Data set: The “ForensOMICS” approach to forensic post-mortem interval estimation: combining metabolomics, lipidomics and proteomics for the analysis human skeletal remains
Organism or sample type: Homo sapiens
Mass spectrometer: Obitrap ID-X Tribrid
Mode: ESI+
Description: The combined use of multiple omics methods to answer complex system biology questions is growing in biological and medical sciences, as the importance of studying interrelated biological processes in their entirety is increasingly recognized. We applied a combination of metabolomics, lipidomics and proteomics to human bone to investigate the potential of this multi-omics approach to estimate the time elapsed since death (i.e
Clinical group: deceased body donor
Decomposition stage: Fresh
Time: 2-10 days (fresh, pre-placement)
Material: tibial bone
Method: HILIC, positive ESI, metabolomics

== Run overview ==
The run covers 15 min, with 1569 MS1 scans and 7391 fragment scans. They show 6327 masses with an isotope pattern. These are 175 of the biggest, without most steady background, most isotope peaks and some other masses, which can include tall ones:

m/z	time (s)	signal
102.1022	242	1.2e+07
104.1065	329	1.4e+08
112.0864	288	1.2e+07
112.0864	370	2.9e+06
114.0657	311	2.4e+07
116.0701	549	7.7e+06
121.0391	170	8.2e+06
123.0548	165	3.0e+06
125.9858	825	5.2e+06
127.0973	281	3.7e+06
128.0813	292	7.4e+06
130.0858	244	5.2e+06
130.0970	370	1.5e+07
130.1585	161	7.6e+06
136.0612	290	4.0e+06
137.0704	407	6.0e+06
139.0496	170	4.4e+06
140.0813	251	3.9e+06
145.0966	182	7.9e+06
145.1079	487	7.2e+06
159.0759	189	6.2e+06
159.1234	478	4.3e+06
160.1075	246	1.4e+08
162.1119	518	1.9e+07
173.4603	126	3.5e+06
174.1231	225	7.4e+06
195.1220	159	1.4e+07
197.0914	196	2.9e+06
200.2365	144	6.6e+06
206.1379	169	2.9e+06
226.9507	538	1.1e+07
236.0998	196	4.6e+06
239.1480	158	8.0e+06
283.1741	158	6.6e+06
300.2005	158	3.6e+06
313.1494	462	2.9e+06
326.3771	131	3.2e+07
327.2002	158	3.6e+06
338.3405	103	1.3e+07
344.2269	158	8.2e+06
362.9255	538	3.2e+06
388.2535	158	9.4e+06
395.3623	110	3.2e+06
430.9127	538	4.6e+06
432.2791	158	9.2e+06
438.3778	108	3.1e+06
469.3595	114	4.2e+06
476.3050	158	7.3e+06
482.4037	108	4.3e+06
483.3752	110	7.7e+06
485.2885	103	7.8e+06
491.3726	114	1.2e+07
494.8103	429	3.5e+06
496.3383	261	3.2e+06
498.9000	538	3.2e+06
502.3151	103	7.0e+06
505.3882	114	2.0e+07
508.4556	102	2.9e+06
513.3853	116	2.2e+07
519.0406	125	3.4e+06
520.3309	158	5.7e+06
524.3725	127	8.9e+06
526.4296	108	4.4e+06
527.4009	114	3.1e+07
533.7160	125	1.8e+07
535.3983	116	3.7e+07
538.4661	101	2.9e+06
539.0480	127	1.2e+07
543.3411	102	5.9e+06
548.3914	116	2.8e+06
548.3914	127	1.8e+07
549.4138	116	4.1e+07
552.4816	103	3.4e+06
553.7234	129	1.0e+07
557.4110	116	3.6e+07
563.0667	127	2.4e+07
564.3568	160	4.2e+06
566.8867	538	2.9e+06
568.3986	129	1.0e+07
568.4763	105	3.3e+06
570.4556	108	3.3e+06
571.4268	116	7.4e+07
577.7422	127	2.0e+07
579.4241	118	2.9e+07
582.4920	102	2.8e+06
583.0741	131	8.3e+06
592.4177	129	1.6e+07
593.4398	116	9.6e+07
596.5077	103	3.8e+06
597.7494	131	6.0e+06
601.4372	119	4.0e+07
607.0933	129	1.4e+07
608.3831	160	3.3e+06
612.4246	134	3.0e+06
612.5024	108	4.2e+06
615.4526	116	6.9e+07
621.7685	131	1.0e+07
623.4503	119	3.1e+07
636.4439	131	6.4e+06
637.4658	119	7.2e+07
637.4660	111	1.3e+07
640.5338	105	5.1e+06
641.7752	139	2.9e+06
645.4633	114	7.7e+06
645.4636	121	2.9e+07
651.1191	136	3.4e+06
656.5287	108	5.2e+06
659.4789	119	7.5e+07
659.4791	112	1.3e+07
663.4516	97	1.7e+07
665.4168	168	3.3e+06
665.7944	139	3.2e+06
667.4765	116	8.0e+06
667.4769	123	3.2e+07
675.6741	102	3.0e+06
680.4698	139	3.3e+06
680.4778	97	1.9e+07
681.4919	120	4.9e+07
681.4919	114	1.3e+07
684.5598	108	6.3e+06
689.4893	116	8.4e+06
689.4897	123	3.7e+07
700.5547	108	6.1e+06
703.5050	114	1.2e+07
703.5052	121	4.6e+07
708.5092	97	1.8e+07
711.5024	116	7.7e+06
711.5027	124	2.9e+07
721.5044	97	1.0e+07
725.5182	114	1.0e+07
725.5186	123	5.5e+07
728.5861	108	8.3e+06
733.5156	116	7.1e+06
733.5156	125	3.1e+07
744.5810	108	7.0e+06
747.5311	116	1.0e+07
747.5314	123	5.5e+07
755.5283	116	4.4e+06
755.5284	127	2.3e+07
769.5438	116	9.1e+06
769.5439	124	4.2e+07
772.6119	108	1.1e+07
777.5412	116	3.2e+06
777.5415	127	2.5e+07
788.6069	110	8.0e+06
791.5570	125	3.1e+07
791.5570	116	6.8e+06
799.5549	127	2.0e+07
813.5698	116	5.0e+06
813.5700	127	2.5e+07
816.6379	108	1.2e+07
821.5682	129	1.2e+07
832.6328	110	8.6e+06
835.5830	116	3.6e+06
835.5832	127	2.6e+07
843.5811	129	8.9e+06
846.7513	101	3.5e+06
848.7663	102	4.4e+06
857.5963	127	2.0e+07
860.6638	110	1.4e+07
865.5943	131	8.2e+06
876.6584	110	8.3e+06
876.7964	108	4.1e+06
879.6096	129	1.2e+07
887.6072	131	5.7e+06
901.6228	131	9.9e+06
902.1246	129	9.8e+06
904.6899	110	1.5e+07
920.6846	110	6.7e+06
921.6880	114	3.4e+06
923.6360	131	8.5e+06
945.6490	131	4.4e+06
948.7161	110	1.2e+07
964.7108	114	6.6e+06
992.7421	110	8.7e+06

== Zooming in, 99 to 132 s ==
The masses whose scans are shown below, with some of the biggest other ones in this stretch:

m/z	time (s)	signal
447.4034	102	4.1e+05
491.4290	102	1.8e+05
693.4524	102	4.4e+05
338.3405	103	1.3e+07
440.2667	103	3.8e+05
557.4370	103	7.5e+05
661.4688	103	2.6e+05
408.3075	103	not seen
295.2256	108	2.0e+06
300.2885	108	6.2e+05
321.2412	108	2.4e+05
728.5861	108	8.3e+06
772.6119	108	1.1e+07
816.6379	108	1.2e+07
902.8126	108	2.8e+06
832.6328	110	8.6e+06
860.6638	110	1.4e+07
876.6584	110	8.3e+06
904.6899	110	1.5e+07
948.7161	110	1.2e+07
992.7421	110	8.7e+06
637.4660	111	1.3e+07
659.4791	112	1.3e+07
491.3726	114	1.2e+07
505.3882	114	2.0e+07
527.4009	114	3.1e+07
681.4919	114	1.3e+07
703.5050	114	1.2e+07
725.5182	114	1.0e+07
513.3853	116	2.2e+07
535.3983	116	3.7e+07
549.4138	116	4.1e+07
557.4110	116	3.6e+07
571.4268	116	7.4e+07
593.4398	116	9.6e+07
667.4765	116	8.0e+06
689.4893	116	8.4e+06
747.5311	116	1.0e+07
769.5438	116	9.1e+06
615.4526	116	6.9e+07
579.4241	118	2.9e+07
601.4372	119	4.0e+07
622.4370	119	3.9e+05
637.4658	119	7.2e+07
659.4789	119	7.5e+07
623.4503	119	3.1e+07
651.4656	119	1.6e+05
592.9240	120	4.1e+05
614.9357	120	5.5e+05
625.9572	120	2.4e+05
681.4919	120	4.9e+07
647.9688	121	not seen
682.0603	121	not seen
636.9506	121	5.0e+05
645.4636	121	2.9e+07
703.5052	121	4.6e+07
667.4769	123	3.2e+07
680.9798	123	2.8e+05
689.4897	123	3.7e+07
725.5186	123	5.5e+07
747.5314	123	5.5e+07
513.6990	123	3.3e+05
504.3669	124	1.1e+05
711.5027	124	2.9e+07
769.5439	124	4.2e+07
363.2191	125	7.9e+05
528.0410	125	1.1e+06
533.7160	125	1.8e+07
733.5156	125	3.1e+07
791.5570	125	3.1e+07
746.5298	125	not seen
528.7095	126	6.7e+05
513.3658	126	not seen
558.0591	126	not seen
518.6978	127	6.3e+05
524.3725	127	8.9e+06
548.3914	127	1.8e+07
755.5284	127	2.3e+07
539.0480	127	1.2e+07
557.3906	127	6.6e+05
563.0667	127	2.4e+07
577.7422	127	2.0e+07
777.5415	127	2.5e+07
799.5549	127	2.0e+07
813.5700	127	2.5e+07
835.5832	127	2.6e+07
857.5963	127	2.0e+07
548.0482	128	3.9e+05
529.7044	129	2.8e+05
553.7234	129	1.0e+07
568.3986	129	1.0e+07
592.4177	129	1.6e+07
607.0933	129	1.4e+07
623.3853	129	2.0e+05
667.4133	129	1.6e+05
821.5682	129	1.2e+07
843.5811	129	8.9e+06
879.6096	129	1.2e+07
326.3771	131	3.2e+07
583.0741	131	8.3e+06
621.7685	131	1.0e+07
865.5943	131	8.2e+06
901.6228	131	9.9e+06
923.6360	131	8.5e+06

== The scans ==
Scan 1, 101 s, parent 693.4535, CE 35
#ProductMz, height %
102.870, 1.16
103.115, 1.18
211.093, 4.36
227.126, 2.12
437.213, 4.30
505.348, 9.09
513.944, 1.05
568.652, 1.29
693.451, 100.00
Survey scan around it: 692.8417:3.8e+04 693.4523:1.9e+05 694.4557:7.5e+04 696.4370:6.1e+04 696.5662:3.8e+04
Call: Ion formula probably C37H66NaO10+.
Peaks: 211.093 C9H16NaO4+; 227.126 C12H19O4+; 437.213 C21H34NaO8+; 693.451 C37H66NaO10+ precursor

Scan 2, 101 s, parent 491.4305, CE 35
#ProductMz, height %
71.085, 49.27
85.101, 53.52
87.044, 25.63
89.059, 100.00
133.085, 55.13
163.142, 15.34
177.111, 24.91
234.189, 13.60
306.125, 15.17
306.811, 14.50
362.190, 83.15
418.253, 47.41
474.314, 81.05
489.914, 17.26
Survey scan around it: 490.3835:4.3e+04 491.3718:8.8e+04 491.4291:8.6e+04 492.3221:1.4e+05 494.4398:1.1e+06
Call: [M+H]+ of C28H58O6; a weak lead is 2-[2-[2-[2-(2-octadecoxyethoxy)ethoxy]ethoxy]ethoxy]ethanol, CCCCCCCCCCCCCCCCCCOCCOCCOCCOCCOCCO or something close to it. The spectrum may be mixed.

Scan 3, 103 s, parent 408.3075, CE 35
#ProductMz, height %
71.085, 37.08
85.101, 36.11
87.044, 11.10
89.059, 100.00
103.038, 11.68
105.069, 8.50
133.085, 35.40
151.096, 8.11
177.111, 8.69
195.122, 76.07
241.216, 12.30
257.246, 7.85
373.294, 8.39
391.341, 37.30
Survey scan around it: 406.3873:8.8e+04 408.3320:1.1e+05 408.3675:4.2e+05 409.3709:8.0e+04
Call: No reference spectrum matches. Formula: undetermined.

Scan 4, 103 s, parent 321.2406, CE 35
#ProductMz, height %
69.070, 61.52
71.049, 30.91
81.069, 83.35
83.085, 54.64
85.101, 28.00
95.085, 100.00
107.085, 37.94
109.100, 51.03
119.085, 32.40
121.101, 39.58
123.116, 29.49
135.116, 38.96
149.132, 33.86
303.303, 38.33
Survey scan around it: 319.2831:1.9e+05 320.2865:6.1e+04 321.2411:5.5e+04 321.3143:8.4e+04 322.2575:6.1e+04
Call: Composition C20H33O3+; not identified further. A better scan would help confirm this. The spectrum may be mixed.
Peaks: 69.070 C5H9+; 71.049 C4H7O+; 81.069 C6H9+; 83.085 C6H11+; 85.101 C6H13+; 95.085 C7H11+; 107.085 C8H11+; 109.100 C8H13+; 119.085 C9H11+; 121.101 C9H13+; 123.116 C9H15+; 135.116 C10H15+; 149.132 C11H17+

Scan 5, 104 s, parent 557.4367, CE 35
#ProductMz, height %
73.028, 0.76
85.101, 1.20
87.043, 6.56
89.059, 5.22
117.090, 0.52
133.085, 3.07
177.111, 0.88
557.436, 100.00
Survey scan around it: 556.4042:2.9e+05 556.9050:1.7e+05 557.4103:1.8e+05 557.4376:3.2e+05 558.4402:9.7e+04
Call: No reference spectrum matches. Formula: undetermined. The spectrum may be mixed.

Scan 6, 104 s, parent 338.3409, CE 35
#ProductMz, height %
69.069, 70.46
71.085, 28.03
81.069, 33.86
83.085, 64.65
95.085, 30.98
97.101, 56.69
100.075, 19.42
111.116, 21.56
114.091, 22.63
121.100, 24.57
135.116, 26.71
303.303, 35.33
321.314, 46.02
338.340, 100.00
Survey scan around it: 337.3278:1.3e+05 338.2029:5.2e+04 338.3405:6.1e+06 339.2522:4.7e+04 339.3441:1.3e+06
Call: Composition C22H44NO+; not identified further. Class: Fatty Acyls.
Peaks: 69.069 C5H9+; 71.085 C5H11+; 81.069 C6H9+; 83.085 C6H11+; 95.085 C7H11+; 97.101 C7H13+; 100.075 C5H10NO+; 111.116 C8H15+; 114.091 C6H12NO+; 121.100 C9H13+; 135.116 C10H15+; 303.303 C22H39+ (H2O + NH3 lost); 321.314 C22H41O+ (NH3 lost); 338.340 C22H44NO+ precursor

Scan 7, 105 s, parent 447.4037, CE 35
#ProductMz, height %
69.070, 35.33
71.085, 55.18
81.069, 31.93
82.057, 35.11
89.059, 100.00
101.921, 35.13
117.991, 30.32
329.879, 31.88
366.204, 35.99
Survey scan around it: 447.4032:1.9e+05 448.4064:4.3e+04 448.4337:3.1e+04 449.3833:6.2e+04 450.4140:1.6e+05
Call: Ion formula probably C26H55O5+. A better scan would help confirm this.
Peaks: 69.070 C5H9+; 71.085 C5H11+; 81.069 C6H9+
Possible structures for C26H54O5 [M+H]+ (probability): 2-[2-[2-(2-octadecoxyethoxy)ethoxy]ethoxy]ethanol, CCCCCCCCCCCCCCCCCCOCCOCCOCCOCCO (0.29); something else (0.71)

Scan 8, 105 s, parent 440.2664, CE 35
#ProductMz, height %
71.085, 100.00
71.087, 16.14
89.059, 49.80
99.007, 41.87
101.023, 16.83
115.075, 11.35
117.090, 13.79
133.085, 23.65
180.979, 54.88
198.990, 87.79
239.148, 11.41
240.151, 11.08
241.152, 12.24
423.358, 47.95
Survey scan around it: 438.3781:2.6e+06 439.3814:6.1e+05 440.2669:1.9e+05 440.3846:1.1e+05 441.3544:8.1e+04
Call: Tentatively Docusate, CCCCC(CC)COC(=O)CC(C(=O)OCC(CC)CCCC)S(=O)(=O)O (C20H38O7S, [M+NH4]+). Class: Fatty Acyls.
Peaks: 71.085 C5H11+; 89.059 C4H9O2+; 99.007 C4H3O3+; 101.023 C4H5O3+; 115.075 C6H11O2+; 117.090 C6H13O2+; 133.085 C6H13O3+; 180.979 C4H5O6S+; 198.990 C4H7O7S+; 239.148 C10H23O6+
Possible structures for C20H38O7S [M+NH4]+ (probability): Docusate, CCCCC(CC)COC(=O)CC(C(=O)OCC(CC)CCCC)S(=O)(=O)O (0.55); 1,4-dioctoxy-1,4-dioxobutane-2-sulfonic acid, CCCCCCCCOC(=O)CC(C(=O)OCCCCCCCC)S(=O)(=O)O (0.10); 1,4-di(octan-3-yloxy)-1,4-dioxobutane-2-sulfonic acid, CCCCCC(CC)OC(=O)CC(C(=O)OC(CC)CCCCC)S(=O)(=O)O (0.09); 1,4-di(octan-2-yloxy)-1,4-dioxobutane-2-sulfonic acid, CCCCCCC(C)OC(=O)CC(C(=O)OC(C)CCCCCC)S(=O)(=O)O (0.05); 4-hexadecoxy-4-oxo-2-sulfobutanoic acid, CCCCCCCCCCCCCCCCOC(=O)CC(C(=O)O)S(=O)(=O)O (0.04); something else (0.17)

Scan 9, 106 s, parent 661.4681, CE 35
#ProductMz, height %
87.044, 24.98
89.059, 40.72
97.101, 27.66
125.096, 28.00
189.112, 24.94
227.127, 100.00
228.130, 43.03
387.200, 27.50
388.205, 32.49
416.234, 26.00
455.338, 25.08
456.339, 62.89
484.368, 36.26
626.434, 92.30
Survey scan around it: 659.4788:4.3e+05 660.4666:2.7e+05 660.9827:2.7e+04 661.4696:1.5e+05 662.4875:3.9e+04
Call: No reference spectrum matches. Formula: undetermined.

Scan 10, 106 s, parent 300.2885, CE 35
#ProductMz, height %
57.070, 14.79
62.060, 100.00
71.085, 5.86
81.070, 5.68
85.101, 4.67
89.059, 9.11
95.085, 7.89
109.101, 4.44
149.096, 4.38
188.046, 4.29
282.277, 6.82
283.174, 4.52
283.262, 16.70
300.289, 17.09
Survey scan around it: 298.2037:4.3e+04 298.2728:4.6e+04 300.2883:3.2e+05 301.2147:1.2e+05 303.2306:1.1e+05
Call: C18H37NO2, seen as [M+H]+. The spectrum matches Palmitoylethanolamide, CCCCCCCCCCCCCCCC(=O)NCCO (MSI level 2). In shorthand, NAE 16:0. Chain, branch and double-bond positions are not determined. (Organic acids and derivatives > Carboximidic acids and derivatives).
Peaks: 57.070 C4H9+; 62.060 C2H8NO+; 71.085 C5H11+; 81.070 C6H9+; 85.101 C6H13+; 95.085 C7H11+; 109.101 C8H13+; 282.277 C18H36NO+ (H2O lost); 283.262 C18H35O2+ (NH3 lost); 300.289 C18H38NO2+ precursor

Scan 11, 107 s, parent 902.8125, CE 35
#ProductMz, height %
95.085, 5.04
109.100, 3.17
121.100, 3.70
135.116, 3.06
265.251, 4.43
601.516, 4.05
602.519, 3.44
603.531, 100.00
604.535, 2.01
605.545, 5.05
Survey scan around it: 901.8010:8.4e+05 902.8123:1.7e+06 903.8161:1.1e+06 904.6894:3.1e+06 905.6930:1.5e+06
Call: triacylglycerol; TG 54:3; C57H104O6; [M+NH4]+.
Peaks: 95.085 C7H11+; 265.251 C18H33O+; 601.516 C39H69O4+; 603.531 C39H71O4+

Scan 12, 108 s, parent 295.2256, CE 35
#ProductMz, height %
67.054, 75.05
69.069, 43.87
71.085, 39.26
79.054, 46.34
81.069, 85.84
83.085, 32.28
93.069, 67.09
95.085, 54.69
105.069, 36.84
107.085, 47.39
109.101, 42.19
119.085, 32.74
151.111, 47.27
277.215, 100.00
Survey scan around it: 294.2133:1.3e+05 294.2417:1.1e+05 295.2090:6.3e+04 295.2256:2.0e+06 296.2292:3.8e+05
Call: Composition C18H31O3+; not identified further. Class: Fatty Acyls.
Peaks: 67.054 C5H7+; 69.069 C5H9+; 71.085 C5H11+; 79.054 C6H7+; 81.069 C6H9+; 83.085 C6H11+; 93.069 C7H9+; 95.085 C7H11+; 105.069 C8H9+; 107.085 C8H11+; 109.101 C8H13+; 119.085 C9H11+; 151.111 C10H15O+; 277.215 C18H29O2+ (H2O lost)

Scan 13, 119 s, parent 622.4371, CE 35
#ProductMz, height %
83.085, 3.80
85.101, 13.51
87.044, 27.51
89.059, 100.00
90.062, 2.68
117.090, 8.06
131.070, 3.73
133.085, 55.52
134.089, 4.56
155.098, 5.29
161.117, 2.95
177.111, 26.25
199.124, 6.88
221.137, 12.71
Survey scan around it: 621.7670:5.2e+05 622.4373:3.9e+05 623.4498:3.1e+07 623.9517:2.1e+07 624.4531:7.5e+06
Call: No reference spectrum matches. Formula: undetermined.

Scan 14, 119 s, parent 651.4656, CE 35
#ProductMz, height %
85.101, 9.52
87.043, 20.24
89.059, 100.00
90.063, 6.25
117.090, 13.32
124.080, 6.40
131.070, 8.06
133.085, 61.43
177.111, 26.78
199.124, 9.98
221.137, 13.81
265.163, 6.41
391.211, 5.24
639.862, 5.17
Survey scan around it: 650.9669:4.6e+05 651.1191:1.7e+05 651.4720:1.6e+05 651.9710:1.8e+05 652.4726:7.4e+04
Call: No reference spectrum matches. Formula: undetermined. The spectrum may be mixed.

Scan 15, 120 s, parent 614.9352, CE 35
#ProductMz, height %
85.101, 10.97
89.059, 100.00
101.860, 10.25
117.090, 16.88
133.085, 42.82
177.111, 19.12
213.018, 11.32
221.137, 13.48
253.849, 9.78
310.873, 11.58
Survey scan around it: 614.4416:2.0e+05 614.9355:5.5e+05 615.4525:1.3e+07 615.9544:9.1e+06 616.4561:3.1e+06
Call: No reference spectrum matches. Formula: undetermined. The spectrum may be mixed.

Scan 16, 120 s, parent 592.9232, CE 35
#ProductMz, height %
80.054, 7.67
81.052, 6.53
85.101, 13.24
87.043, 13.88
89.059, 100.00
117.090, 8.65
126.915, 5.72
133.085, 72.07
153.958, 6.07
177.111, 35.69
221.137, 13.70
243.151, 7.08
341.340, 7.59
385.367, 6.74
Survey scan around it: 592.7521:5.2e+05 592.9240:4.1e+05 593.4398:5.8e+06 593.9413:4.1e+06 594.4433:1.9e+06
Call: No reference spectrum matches. Formula: undetermined. The spectrum may be mixed.

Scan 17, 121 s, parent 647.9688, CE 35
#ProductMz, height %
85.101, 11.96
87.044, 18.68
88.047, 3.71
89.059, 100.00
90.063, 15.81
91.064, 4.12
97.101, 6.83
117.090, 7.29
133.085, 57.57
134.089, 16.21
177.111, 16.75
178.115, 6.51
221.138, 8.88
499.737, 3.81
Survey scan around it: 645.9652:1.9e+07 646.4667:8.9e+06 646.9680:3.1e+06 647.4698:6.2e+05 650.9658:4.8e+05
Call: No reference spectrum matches. Formula: undetermined.

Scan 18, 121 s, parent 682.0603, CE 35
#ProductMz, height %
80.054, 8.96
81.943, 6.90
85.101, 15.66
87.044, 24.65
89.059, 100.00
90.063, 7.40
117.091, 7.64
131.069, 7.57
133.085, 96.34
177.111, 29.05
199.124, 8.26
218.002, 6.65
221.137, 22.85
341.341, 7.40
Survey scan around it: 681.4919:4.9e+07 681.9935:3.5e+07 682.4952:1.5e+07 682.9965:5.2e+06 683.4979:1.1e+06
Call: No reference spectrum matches. Formula: undetermined.

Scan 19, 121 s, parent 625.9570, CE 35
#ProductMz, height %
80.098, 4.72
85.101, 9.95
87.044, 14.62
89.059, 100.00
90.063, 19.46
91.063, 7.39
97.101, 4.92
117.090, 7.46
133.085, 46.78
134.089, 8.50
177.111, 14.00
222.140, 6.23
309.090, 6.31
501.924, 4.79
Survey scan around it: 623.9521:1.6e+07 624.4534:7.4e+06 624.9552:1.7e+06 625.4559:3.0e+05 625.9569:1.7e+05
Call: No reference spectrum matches. Formula: undetermined. The spectrum may be mixed.

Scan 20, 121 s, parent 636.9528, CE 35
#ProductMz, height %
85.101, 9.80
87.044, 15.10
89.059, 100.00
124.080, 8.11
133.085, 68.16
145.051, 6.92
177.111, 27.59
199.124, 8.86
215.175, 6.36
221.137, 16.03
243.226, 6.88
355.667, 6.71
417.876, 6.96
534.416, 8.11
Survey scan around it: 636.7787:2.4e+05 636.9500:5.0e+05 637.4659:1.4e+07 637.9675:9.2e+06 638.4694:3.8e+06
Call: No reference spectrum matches. Formula: undetermined. The spectrum may be mixed.

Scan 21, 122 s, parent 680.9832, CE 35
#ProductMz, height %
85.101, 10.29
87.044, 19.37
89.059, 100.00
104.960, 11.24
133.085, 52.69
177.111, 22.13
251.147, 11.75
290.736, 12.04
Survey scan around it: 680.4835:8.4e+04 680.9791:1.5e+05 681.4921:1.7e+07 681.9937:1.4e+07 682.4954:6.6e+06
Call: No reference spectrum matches. Formula: undetermined. The spectrum may be mixed.

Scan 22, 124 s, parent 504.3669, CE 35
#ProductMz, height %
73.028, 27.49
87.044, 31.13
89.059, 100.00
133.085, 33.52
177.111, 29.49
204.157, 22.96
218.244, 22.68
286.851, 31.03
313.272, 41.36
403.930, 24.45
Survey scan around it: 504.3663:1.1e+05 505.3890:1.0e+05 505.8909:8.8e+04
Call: Ion formula probably C30H50NO5+.
Peaks: 73.028 C3H5O2+; 87.044 C4H7O2+; 204.157 C10H22NO3+; 313.272 C19H37O3+

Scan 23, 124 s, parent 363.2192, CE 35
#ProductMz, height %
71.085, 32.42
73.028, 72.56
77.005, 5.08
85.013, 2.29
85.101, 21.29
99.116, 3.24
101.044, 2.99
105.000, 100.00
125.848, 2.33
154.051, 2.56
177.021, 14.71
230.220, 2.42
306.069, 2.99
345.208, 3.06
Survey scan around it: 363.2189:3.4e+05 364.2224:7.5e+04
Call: Ion formula probably C18H35O5S+.
Peaks: 71.085 C5H11+; 73.028 C3H5O2+; 77.005 C2H5OS+; 85.101 C6H13+; 105.000 C3H5O2S+; 177.021 C6H9O4S+
Possible structures for C18H34O5S [M+H]+ (probability): CCCCCCCCCCCCOC(=O)CCS(=O)CCC(=O)O (in silico) (0.17); something else (0.83)

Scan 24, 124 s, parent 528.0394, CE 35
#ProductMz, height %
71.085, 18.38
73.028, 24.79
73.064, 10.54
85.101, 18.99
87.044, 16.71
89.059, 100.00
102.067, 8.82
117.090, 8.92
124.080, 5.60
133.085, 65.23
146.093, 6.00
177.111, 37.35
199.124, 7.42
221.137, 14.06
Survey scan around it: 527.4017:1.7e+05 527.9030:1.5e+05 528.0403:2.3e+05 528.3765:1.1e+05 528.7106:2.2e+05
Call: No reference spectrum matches. Formula: undetermined. The spectrum may be mixed.

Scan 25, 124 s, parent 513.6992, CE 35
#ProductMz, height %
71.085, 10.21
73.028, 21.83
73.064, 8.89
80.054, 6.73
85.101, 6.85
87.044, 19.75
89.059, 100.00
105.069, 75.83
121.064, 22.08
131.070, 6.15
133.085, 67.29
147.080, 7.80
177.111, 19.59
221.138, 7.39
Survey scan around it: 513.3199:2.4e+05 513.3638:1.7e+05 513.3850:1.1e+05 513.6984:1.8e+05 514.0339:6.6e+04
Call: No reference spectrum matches. Formula: undetermined. The spectrum may be mixed.

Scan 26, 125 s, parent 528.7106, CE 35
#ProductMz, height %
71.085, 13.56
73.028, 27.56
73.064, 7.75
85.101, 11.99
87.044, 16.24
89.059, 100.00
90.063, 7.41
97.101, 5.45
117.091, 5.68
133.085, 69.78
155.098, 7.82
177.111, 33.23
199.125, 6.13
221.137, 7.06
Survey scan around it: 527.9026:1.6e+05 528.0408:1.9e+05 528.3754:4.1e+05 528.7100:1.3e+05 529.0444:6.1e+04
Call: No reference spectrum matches. Formula: undetermined. The spectrum may be mixed.

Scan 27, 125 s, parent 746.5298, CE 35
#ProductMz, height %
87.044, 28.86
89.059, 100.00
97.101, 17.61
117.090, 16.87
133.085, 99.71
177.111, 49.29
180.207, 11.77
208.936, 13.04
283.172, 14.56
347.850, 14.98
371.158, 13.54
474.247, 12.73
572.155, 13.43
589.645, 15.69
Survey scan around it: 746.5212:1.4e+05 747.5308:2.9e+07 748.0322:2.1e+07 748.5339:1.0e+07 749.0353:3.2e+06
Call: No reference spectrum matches. Formula: undetermined.

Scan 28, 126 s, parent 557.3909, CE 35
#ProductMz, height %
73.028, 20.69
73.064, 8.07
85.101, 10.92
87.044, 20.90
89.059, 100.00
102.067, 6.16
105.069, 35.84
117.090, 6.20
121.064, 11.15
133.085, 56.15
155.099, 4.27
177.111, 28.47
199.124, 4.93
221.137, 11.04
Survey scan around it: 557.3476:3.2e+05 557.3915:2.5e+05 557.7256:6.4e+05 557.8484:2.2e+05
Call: Likely multiply charged ion. This ion alone may not settle the call. The spectrum may be mixed.

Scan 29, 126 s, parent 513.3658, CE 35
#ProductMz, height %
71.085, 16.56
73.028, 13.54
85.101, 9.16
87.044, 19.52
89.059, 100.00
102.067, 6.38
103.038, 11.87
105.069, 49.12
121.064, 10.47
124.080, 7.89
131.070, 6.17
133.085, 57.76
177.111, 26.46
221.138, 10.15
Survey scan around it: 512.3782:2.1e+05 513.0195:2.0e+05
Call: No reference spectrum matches. Formula: undetermined.

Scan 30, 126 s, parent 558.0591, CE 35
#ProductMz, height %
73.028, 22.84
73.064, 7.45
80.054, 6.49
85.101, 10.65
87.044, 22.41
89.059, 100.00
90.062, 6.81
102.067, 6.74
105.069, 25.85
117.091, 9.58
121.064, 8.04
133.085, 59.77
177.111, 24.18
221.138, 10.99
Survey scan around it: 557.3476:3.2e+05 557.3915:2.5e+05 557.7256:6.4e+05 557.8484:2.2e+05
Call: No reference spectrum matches. Candidate ion formulas, none certain: C14H24NO20S+ 0.73. Under C14H24NO20S+: fragment formulas: 221.138 C10H21O5+, 177.111 C8H17O4+, 133.085 C6H13O3+, 121.064 C8H9O+, 117.091 C6H13O2+, 105.069 C8H9+, 89.059 C4H9O2+, 87.044 C4H7O2+, 85.101 C6H13+, 73.064 C4H9O+, 73.028 C3H5O2+.

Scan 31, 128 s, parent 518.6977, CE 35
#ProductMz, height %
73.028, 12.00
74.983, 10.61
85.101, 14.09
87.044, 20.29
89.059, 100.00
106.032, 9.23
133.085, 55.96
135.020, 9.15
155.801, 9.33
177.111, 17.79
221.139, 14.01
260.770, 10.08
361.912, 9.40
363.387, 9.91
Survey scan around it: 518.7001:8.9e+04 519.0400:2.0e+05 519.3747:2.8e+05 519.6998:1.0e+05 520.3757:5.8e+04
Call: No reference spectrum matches. Formula: undetermined. The spectrum may be mixed.

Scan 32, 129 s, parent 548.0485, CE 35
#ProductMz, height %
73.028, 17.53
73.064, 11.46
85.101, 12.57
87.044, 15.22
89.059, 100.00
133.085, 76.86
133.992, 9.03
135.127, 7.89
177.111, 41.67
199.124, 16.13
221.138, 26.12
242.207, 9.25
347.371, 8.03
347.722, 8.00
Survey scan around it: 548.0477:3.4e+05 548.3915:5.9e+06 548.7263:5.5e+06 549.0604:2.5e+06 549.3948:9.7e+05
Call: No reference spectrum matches. Formula: undetermined. The spectrum may be mixed.

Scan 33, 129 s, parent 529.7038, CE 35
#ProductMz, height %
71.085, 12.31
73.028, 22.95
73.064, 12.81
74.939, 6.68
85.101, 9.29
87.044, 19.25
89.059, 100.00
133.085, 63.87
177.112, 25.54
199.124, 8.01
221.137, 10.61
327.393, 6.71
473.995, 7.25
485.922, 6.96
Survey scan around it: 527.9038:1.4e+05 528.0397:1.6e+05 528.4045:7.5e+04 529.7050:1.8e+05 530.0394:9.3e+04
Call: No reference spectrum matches. Formula: undetermined.

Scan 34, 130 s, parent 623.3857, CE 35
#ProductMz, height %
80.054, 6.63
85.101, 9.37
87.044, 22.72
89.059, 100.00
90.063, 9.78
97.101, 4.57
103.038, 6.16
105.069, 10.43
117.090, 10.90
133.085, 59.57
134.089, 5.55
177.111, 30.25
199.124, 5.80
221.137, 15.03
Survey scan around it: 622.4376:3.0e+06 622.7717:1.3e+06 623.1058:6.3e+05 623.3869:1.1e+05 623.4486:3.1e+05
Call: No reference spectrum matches. Formula: undetermined. The spectrum may be mixed.

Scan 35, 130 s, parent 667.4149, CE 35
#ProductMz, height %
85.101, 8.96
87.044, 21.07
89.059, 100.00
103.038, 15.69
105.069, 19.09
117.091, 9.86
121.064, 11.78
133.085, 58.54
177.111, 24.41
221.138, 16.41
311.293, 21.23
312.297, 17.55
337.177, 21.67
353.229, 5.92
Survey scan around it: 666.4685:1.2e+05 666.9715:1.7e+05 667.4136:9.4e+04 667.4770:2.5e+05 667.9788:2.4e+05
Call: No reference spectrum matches. Candidate ion formulas, none certain: C38H60NaO8+ 0.23. The spectrum may be mixed.

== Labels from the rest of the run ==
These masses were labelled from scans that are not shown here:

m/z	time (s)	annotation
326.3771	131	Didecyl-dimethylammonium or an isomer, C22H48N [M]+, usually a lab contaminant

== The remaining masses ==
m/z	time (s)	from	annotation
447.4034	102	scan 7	tentatively C26H55O5+
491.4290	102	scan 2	tentatively 2-[2-[2-[2-(2-octadecoxyethoxy)ethoxy]ethoxy]ethoxy]ethanol or an isomer, C28H58O6 [M+H]+ (the spectrum may be mixed), usually a lab contaminant
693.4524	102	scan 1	tentatively C37H66NaO10+
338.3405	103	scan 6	C22H44NO+
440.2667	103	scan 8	tentatively Docusate, C20H38O7S [M+NH4]+, usually a lab contaminant
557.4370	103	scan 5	unknown
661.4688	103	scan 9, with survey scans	probably an isotope peak of 660.4666
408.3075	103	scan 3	unknown
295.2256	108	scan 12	C18H31O3+
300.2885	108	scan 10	putatively Palmitoylethanolamide or an isomer, C18H37NO2 [M+H]+
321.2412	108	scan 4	probably C20H33O3+ (the spectrum may be mixed)
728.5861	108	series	probably an ethoxylated polymer, one of a series 44.026 Da apart in neutral mass
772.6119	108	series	probably an ethoxylated polymer, one of a series 44.026 Da apart in neutral mass
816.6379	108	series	probably an ethoxylated polymer, one of a series 44.026 Da apart in neutral mass
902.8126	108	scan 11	TG 54:3, C57H104O6 [M+NH4]+
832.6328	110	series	probably an ethoxylated polymer, one of a series 44.026 Da apart in neutral mass
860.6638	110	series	probably an ethoxylated polymer, one of a series 44.026 Da apart in neutral mass
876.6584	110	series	probably an ethoxylated polymer, one of a series 44.026 Da apart in neutral mass
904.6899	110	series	probably an ethoxylated polymer, one of a series 44.026 Da apart in neutral mass
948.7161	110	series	probably an ethoxylated polymer, one of a series 44.026 Da apart in neutral mass
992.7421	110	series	probably an ethoxylated polymer, one of a series 44.026 Da apart in neutral mass
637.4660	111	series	probably an ethoxylated polymer, one of a series 44.026 Da apart in neutral mass
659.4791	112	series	probably an ethoxylated polymer, one of a series 44.026 Da apart in neutral mass
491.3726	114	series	probably an ethoxylated polymer, one of a series 44.026 Da apart in neutral mass
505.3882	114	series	probably an ethoxylated polymer, one of a series 44.026 Da apart in neutral mass
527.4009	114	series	probably an ethoxylated polymer, one of a series 44.026 Da apart in neutral mass
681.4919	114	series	probably an ethoxylated polymer, one of a series 44.026 Da apart in neutral mass
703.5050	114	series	probably an ethoxylated polymer, one of a series 44.026 Da apart in neutral mass
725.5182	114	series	probably an ethoxylated polymer, one of a series 44.026 Da apart in neutral mass
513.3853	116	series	probably an ethoxylated polymer, one of a series 44.026 Da apart in neutral mass
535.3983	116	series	probably an ethoxylated polymer, one of a series 44.026 Da apart in neutral mass
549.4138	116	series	probably an ethoxylated polymer, one of a series 44.026 Da apart in neutral mass
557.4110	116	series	probably an ethoxylated polymer, one of a series 44.026 Da apart in neutral mass
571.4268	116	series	probably an ethoxylated polymer, one of a series 44.026 Da apart in neutral mass
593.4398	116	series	probably an ethoxylated polymer, one of a series 44.026 Da apart in neutral mass
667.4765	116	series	probably an ethoxylated polymer, one of a series 44.026 Da apart in neutral mass
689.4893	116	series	probably an ethoxylated polymer, one of a series 44.026 Da apart in neutral mass
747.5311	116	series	probably an ethoxylated polymer, one of a series 44.026 Da apart in neutral mass
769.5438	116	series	probably an ethoxylated polymer, one of a series 44.026 Da apart in neutral mass
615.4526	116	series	probably an ethoxylated polymer, one of a series 44.026 Da apart in neutral mass
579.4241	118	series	probably an ethoxylated polymer, one of a series 44.026 Da apart in neutral mass
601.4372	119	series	probably an ethoxylated polymer, one of a series 44.026 Da apart in neutral mass
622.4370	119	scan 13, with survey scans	probably an isotope peak of 621.7675
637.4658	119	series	probably an ethoxylated polymer, one of a series 44.026 Da apart in neutral mass
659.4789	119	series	probably an ethoxylated polymer, one of a series 44.026 Da apart in neutral mass
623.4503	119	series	probably an ethoxylated polymer, one of a series 44.026 Da apart in neutral mass
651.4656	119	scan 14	unknown
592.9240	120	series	probably an ethoxylated polymer, one of a series 44.026 Da apart in neutral mass
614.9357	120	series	probably an ethoxylated polymer, one of a series 44.026 Da apart in neutral mass
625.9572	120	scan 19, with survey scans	probably an isotope peak of 623.4503
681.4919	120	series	probably an ethoxylated polymer, one of a series 44.026 Da apart in neutral mass
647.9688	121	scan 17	unknown
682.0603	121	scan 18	unknown
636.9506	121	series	probably an ethoxylated polymer, one of a series 44.026 Da apart in neutral mass
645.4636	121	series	probably an ethoxylated polymer, one of a series 44.026 Da apart in neutral mass
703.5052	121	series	probably an ethoxylated polymer, one of a series 44.026 Da apart in neutral mass
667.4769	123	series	probably an ethoxylated polymer, one of a series 44.026 Da apart in neutral mass
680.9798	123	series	probably an ethoxylated polymer, one of a series 44.026 Da apart in neutral mass
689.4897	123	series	probably an ethoxylated polymer, one of a series 44.026 Da apart in neutral mass
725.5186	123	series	probably an ethoxylated polymer, one of a series 44.026 Da apart in neutral mass
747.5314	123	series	probably an ethoxylated polymer, one of a series 44.026 Da apart in neutral mass
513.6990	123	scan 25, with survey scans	probably an isotope peak of 513.3642
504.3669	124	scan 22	tentatively C30H50NO5+
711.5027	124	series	probably an ethoxylated polymer, one of a series 44.026 Da apart in neutral mass
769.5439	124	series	probably an ethoxylated polymer, one of a series 44.026 Da apart in neutral mass
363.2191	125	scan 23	tentatively C18H35O5S+
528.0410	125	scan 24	unknown
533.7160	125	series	probably an ethoxylated polymer, one of a series 44.026 Da apart in neutral mass
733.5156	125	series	probably an ethoxylated polymer, one of a series 44.026 Da apart in neutral mass
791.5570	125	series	probably an ethoxylated polymer, one of a series 44.026 Da apart in neutral mass
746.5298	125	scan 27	unknown
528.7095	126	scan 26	unknown
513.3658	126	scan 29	unknown
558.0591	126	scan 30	unknown
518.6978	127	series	probably an ethoxylated polymer, one of a series 44.026 Da apart in neutral mass
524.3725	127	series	probably an ethoxylated polymer, one of a series 44.026 Da apart in neutral mass
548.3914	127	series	probably an ethoxylated polymer, one of a series 44.026 Da apart in neutral mass
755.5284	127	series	probably an ethoxylated polymer, one of a series 44.026 Da apart in neutral mass
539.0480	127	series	probably an ethoxylated polymer, one of a series 44.026 Da apart in neutral mass
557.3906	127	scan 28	probably a multiply charged ion
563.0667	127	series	probably an ethoxylated polymer, one of a series 44.026 Da apart in neutral mass
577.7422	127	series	probably an ethoxylated polymer, one of a series 44.026 Da apart in neutral mass
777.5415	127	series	probably an ethoxylated polymer, one of a series 44.026 Da apart in neutral mass
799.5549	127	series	probably an ethoxylated polymer, one of a series 44.026 Da apart in neutral mass
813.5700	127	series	probably an ethoxylated polymer, one of a series 44.026 Da apart in neutral mass
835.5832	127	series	probably an ethoxylated polymer, one of a series 44.026 Da apart in neutral mass
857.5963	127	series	probably an ethoxylated polymer, one of a series 44.026 Da apart in neutral mass
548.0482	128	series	probably an ethoxylated polymer, one of a series 44.026 Da apart in neutral mass
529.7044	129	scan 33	unknown
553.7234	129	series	probably an ethoxylated polymer, one of a series 44.026 Da apart in neutral mass
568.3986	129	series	probably an ethoxylated polymer, one of a series 44.026 Da apart in neutral mass
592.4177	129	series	probably an ethoxylated polymer, one of a series 44.026 Da apart in neutral mass
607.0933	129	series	probably an ethoxylated polymer, one of a series 44.026 Da apart in neutral mass
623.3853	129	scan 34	unknown
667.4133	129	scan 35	unknown
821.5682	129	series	probably an ethoxylated polymer, one of a series 44.026 Da apart in neutral mass
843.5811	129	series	probably an ethoxylated polymer, one of a series 44.026 Da apart in neutral mass
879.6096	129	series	probably an ethoxylated polymer, one of a series 44.026 Da apart in neutral mass
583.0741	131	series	probably an ethoxylated polymer, one of a series 44.026 Da apart in neutral mass
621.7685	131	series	probably an ethoxylated polymer, one of a series 44.026 Da apart in neutral mass
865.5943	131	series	probably an ethoxylated polymer, one of a series 44.026 Da apart in neutral mass
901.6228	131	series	probably an ethoxylated polymer, one of a series 44.026 Da apart in neutral mass
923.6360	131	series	probably an ethoxylated polymer, one of a series 44.026 Da apart in neutral mass